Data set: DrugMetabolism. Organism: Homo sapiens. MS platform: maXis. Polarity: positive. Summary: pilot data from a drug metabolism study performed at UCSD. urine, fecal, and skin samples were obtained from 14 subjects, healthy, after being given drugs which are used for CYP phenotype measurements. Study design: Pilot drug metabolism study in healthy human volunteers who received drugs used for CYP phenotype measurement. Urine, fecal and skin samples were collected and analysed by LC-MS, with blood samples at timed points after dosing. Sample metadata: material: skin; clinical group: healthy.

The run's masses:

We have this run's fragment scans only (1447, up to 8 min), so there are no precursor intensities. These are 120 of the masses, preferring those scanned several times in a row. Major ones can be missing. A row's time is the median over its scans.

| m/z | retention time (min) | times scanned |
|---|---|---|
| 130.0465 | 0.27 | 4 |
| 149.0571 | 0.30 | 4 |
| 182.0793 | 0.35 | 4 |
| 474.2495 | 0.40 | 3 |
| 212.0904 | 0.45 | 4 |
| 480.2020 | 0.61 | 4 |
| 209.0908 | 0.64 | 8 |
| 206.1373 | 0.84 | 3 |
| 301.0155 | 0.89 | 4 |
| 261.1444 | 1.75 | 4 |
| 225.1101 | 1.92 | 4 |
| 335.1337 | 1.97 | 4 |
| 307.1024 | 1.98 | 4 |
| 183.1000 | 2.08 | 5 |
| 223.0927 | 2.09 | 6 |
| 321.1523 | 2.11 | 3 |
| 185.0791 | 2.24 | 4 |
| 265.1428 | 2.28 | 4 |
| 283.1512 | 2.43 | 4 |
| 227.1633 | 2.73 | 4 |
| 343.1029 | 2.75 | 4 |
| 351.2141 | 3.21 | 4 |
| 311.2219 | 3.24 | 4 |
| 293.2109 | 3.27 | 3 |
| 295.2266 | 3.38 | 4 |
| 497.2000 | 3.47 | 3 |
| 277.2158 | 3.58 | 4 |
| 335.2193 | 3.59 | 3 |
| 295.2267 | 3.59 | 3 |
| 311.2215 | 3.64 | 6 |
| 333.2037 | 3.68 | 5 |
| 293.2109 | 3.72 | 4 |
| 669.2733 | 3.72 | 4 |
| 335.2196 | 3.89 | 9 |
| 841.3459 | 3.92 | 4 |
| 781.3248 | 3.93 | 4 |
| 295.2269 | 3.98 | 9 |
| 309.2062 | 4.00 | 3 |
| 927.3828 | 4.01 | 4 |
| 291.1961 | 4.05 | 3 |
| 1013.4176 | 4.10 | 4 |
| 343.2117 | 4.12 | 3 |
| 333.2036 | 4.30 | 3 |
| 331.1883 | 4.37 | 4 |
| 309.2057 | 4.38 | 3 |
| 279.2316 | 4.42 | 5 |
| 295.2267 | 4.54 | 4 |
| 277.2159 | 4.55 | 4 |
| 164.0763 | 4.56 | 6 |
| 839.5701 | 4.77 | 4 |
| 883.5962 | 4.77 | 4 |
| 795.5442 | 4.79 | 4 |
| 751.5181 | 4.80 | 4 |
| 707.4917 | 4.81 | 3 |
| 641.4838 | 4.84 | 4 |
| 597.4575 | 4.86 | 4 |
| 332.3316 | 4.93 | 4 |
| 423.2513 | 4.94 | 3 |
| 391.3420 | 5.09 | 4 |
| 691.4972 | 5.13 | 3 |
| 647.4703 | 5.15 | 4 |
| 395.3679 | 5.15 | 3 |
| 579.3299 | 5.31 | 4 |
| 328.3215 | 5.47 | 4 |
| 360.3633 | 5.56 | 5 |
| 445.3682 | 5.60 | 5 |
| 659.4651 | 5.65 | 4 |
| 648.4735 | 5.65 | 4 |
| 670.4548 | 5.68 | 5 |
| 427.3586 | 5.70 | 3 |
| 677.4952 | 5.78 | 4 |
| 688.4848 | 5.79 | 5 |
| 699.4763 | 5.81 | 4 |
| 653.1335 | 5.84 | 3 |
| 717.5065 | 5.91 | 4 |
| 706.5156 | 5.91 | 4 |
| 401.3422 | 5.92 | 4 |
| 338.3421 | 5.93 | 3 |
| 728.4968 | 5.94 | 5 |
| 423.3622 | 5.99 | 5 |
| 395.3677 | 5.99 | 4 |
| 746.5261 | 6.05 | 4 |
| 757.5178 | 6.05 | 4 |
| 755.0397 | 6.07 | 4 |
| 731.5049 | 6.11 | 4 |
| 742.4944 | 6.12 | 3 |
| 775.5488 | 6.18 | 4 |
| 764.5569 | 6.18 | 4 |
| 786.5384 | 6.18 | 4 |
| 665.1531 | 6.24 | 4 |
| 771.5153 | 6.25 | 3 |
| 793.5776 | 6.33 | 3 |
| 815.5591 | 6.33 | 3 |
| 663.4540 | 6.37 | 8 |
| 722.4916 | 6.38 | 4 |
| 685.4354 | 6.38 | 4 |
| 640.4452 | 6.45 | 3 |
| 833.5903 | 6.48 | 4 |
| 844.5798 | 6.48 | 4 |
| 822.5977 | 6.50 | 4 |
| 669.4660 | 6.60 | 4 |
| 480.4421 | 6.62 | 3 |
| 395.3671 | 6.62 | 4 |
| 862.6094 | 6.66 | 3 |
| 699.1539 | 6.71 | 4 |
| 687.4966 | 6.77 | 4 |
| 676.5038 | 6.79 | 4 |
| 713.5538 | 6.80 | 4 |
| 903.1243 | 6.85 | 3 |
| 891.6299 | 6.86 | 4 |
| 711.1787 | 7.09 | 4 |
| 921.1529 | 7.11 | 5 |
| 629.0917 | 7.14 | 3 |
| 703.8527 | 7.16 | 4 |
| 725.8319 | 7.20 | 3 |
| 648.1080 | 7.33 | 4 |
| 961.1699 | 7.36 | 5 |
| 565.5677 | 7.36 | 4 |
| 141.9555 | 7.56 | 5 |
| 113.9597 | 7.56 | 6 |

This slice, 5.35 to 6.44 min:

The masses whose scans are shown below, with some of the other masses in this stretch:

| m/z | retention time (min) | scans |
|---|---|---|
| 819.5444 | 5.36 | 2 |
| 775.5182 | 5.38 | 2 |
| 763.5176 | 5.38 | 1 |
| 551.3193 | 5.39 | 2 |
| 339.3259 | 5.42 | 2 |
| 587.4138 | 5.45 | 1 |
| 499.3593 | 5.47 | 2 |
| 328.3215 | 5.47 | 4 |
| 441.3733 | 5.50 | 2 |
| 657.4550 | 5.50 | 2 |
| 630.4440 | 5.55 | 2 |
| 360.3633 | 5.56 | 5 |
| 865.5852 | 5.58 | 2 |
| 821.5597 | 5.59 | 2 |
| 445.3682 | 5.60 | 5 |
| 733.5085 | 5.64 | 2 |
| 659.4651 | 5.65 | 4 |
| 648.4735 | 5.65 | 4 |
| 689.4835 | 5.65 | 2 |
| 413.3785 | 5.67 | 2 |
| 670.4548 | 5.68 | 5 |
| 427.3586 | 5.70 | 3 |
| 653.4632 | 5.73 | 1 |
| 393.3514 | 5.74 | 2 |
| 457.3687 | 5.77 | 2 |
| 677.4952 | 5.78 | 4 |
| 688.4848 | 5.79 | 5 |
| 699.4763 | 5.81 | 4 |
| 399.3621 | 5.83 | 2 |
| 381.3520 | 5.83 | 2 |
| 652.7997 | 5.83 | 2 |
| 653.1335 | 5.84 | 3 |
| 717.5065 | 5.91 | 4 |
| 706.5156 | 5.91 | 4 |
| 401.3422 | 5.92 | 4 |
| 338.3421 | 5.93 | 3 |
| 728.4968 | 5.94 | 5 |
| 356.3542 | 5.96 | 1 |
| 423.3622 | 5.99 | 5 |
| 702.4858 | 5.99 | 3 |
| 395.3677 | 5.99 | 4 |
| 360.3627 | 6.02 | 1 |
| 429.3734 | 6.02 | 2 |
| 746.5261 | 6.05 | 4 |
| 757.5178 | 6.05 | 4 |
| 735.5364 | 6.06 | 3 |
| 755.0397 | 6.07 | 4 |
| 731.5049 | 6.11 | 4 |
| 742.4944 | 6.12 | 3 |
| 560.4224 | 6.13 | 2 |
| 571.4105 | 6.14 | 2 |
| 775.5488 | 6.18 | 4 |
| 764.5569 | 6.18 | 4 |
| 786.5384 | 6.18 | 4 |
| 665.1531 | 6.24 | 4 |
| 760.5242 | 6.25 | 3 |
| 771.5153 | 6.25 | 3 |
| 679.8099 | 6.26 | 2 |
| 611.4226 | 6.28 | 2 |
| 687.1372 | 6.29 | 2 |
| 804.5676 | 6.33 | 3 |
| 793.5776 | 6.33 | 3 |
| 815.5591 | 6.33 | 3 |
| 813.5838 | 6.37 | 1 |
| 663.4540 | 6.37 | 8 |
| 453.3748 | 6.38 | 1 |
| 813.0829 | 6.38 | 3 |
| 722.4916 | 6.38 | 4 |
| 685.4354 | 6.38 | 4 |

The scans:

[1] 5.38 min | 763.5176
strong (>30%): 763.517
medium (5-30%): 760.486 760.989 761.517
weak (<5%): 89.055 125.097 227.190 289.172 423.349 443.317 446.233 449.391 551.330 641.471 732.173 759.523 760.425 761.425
Best ion formula, uncertain: C42H77NaO8P+. This ion alone may not settle the call.

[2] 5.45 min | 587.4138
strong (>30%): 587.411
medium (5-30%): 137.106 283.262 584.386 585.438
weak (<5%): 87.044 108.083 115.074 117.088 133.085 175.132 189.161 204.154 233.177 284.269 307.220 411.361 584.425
Best ion formula, uncertain: C30H60NaO9+. This scan alone may not settle the call.

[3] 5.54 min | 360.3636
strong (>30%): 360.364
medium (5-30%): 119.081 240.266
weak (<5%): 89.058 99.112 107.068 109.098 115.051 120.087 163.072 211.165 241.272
The ion is C25H46N+. This scan alone may not settle the call.

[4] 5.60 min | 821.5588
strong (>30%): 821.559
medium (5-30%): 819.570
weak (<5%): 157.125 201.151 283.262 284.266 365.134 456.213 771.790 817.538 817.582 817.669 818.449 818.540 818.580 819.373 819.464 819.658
Best ion formula, uncertain: C41H82NaO14+. This ion alone may not settle the call.

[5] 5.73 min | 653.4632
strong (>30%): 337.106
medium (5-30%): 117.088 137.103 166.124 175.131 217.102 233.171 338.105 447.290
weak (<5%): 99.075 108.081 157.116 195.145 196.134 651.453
Best ion formula, uncertain: C37H65O9+. This ion alone may not settle the call.

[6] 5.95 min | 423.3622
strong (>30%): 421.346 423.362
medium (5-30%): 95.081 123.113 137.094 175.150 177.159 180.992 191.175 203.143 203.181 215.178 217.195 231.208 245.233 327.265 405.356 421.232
Best ion formula, uncertain: C30H47O+.

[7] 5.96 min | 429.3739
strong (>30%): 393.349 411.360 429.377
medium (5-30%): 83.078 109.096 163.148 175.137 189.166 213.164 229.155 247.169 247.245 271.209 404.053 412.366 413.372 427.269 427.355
Ranked ion formulas (unconfirmed): C29H49O2+ 0.88. If C29H49O2+: fragments: 411.360 C29H47O+, 393.349 C29H45+, 247.169 C16H23O2+, 213.164 C16H21+, 163.148 C12H19+. Precursor loses H2O to 411.360, 2 H2O to 393.349.

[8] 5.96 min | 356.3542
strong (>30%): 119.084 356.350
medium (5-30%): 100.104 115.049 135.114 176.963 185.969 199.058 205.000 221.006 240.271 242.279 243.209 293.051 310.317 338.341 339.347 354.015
Best ion formula, uncertain: C22H46NO2+. This scan alone may not settle the call.

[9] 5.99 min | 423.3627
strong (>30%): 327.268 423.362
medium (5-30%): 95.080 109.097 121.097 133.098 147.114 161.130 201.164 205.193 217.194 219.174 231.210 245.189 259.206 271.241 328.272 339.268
C30H47O+; most likely C30H46O as [M+H]+. No structure assigned.
Peak formulas, by exact mass:
m/z 423.362 C30H47O+ (precursor)
m/z 339.268 C24H35O+ (C6H12 lost)
m/z 327.268 C23H35O+ (C7H12 lost)
m/z 271.241 C20H31+ (C10H16O lost)
m/z 259.206 C18H27O+ (C12H20 lost)
m/z 245.189 C17H25O+ (C13H22 lost)
m/z 231.210 C17H27+ (C13H20O lost)
m/z 219.174 C15H23O+
m/z 217.194 C16H25+
m/z 205.193 C15H25+
m/z 201.164 C15H21+
m/z 161.130 C12H17+

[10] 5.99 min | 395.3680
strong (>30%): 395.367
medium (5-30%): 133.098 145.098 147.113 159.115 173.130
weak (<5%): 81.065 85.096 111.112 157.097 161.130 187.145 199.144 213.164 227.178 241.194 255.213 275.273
Best ion formula, uncertain: C29H47+. This scan alone may not settle the call.

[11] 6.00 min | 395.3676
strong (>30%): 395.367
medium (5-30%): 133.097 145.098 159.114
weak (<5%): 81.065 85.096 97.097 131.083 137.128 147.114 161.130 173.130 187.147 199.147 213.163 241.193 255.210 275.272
Best ion formula, uncertain: C29H47+. This scan alone may not settle the call.

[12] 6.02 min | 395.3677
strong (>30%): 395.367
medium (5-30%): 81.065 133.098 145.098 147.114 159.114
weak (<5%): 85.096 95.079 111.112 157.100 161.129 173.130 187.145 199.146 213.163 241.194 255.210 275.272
Best ion formula, uncertain: C29H47+. This scan alone may not settle the call.

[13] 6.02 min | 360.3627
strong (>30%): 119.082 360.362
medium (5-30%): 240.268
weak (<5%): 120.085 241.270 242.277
Best ion formula, uncertain: C25H46N+. This scan alone may not settle the call.

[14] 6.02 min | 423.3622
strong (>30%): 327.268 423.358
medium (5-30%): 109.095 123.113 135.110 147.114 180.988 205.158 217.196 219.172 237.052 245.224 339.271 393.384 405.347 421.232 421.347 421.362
Best ion formula, uncertain: C30H47O+.

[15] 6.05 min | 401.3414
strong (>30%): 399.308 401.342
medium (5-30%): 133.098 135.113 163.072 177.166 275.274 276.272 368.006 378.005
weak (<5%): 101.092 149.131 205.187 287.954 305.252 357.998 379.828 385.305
Best ion formula, uncertain: C27H45O2+.

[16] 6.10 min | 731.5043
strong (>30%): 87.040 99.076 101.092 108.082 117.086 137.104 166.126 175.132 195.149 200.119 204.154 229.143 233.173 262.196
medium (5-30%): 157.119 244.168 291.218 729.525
Best ion formula, uncertain: C41H73NaO7P+. This ion alone may not settle the call. Much of the strong signal is not assigned to this ion.

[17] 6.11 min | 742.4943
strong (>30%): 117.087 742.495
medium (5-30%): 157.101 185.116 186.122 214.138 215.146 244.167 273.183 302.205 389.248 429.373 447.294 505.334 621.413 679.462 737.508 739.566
Fragments with one fitting formula: 157.101 C12H13+.

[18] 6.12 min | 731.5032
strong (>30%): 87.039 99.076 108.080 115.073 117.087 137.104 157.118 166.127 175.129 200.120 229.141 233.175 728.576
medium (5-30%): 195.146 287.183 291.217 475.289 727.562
Best ion formula, uncertain: C41H73NaO7P+. This ion alone may not settle the call. Much of the strong signal is not assigned to this ion.

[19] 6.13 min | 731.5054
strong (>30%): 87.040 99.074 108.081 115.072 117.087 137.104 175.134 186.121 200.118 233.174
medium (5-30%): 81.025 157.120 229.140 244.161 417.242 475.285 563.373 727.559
Best ion formula, uncertain: C41H73NaO7P+. This ion alone may not settle the call. Much of the strong signal is not assigned to this ion.

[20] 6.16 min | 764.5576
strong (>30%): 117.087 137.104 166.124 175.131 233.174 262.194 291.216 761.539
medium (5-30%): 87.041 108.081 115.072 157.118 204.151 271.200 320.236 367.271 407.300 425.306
Fragments with one fitting formula: 108.081 C7H10N+.

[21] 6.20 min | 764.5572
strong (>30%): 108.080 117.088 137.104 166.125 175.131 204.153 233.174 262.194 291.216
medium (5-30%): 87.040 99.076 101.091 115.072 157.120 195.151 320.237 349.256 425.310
A weak lead: HexCer 36:2;O3, C42H79NO9, [M+Na]+. This ion alone may not settle the call.
Peak formulas, by exact mass:
m/z 425.310 C21H45O8+
m/z 349.256 C18H37O6+
m/z 320.237 C23H30N+
m/z 291.216 C15H31O5+
m/z 233.174 C12H25O4+
m/z 175.131 C9H19O3+
m/z 157.120 C9H17O2+
m/z 108.080 C7H10N+

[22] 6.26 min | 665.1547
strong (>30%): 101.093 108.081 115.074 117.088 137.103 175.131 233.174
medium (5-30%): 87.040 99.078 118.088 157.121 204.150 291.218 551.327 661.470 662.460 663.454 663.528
Fragments with one fitting formula: 108.081 C7H10N+.

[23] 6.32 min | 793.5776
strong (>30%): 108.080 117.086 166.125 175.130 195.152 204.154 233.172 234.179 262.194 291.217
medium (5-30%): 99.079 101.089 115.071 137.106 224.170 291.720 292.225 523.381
Best ion formula, uncertain: C44H83NaO8P+. This ion alone may not settle the call.
Peak formulas, by exact mass:
m/z 523.381 C29H57NaO4P+
m/z 233.172 C12H25O4+
m/z 175.130 C9H19O3+
m/z 99.079 C6H11O+

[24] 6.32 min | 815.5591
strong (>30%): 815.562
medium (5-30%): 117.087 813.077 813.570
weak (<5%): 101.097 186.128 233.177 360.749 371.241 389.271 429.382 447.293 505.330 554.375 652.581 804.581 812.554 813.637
Best ion formula, uncertain: C46H81NaO8P+. This ion alone may not settle the call.

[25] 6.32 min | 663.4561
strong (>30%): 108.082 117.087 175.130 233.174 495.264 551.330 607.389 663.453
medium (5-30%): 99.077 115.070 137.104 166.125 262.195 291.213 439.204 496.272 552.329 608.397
Best ion formula, uncertain: C42H64O4P+.

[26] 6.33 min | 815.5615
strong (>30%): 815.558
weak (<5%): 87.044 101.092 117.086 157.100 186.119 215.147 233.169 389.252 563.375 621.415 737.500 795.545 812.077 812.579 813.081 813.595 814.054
Best ion formula, uncertain: C46H81NaO8P+. This ion alone may not settle the call.

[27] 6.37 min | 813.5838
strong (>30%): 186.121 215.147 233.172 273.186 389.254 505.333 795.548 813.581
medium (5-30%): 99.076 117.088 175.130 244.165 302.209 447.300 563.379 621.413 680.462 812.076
Best ion formula, uncertain: C47H83NaO7P+. This ion alone may not settle the call.

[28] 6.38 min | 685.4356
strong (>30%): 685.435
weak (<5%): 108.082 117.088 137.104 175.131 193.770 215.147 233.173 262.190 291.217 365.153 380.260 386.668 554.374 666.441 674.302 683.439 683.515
The ion is C42H63NaO4P+. This ion alone may not settle the call.

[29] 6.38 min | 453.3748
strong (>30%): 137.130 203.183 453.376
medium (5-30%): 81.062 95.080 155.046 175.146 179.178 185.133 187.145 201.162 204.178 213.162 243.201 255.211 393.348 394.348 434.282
The ion is C31H49O2+. This scan alone may not settle the call.

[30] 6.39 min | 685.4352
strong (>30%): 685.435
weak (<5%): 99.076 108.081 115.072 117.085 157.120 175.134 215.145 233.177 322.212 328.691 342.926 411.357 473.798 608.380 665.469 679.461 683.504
The ion is C42H63NaO4P+. This ion alone may not settle the call.

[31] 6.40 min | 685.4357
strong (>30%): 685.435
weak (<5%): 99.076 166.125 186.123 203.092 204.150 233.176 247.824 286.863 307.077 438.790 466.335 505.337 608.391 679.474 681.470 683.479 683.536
The ion is C42H63NaO4P+. This ion alone may not settle the call.

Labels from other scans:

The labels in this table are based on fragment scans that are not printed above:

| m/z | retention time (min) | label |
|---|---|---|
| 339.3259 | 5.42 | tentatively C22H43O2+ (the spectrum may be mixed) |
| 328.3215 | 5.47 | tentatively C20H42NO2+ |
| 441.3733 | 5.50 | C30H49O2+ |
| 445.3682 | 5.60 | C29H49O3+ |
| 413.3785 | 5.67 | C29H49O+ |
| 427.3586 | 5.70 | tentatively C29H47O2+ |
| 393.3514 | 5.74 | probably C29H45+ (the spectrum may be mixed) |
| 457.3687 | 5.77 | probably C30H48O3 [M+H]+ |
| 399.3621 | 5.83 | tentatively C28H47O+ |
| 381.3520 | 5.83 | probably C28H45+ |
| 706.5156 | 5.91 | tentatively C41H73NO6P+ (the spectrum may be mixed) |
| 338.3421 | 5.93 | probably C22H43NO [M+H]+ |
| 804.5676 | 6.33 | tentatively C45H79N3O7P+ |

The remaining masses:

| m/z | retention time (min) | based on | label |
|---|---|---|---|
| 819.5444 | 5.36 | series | probably an ethoxylated polymer, one of a series with steps of C2H4O |
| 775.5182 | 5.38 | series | probably an ethoxylated polymer, one of a series with steps of C2H4O |
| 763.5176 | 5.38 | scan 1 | tentatively C42H77NaO8P+, in a PEG-type series, so probably a contaminant |
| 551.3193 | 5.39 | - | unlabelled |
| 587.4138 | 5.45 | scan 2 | tentatively C30H60NaO9+, in a PEG-type series, so probably a contaminant |
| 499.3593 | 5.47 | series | probably an ethoxylated polymer, one of a series with steps of C2H4O |
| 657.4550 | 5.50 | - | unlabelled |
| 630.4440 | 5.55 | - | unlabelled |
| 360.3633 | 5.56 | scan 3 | probably C25H46N+ |
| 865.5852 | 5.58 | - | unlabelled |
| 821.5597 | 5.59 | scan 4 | tentatively C41H82NaO14+ |
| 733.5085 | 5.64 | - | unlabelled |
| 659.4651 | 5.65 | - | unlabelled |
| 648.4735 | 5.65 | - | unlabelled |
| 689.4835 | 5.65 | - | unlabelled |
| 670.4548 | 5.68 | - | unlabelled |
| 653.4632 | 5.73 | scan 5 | tentatively C37H65O9+ |
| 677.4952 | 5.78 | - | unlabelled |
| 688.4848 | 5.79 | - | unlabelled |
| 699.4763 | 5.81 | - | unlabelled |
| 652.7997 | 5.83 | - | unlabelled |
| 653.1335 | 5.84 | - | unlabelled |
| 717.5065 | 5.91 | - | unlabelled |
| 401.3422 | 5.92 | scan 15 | tentatively C27H45O2+ |
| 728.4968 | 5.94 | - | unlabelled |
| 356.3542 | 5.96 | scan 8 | tentatively C22H46NO2+ |
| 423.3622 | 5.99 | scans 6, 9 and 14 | probably C30H46O [M+H]+ |
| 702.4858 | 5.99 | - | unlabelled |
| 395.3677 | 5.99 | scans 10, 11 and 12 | tentatively C29H47+ |
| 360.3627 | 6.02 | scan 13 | tentatively C25H46N+ |
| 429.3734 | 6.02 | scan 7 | unlabelled |
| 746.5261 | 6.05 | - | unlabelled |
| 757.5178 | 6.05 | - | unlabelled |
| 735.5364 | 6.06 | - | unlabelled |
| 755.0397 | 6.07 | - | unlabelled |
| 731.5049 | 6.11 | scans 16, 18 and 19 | tentatively C41H73NaO7P+ (the spectrum may be mixed) |
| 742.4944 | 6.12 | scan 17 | unlabelled |
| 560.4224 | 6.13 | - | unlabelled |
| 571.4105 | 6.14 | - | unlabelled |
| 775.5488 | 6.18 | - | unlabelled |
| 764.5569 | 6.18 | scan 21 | tentatively HexCer 36:2;O3, C42H79NO9 [M+Na]+ |
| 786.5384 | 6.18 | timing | probably [M+2Na-H]+ of the molecule that gives 764.5569 (tentatively HexCer 36:2;O3) |
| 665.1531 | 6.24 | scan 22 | unlabelled |
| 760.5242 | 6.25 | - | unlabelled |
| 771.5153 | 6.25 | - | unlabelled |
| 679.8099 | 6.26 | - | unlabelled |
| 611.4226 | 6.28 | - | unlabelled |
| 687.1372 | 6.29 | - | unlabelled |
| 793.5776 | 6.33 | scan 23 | tentatively C44H83NaO8P+ |
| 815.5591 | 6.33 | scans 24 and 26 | tentatively C46H81NaO8P+ |
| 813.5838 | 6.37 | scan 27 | tentatively C47H83NaO7P+ |
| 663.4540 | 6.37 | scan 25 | tentatively C42H64O4P+ |
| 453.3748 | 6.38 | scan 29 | probably C31H49O2+ |
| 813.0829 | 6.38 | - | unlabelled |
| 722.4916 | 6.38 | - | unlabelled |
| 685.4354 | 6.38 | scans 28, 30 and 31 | probably C42H63NaO4P+ |

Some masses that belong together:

- At 6.18 min, 2 masses probably come from one molecule, tentatively HexCer 36:2;O3 (C42H79NO9): 764.5569 [M+Na]+ and 786.5384 [M+2Na-H]+.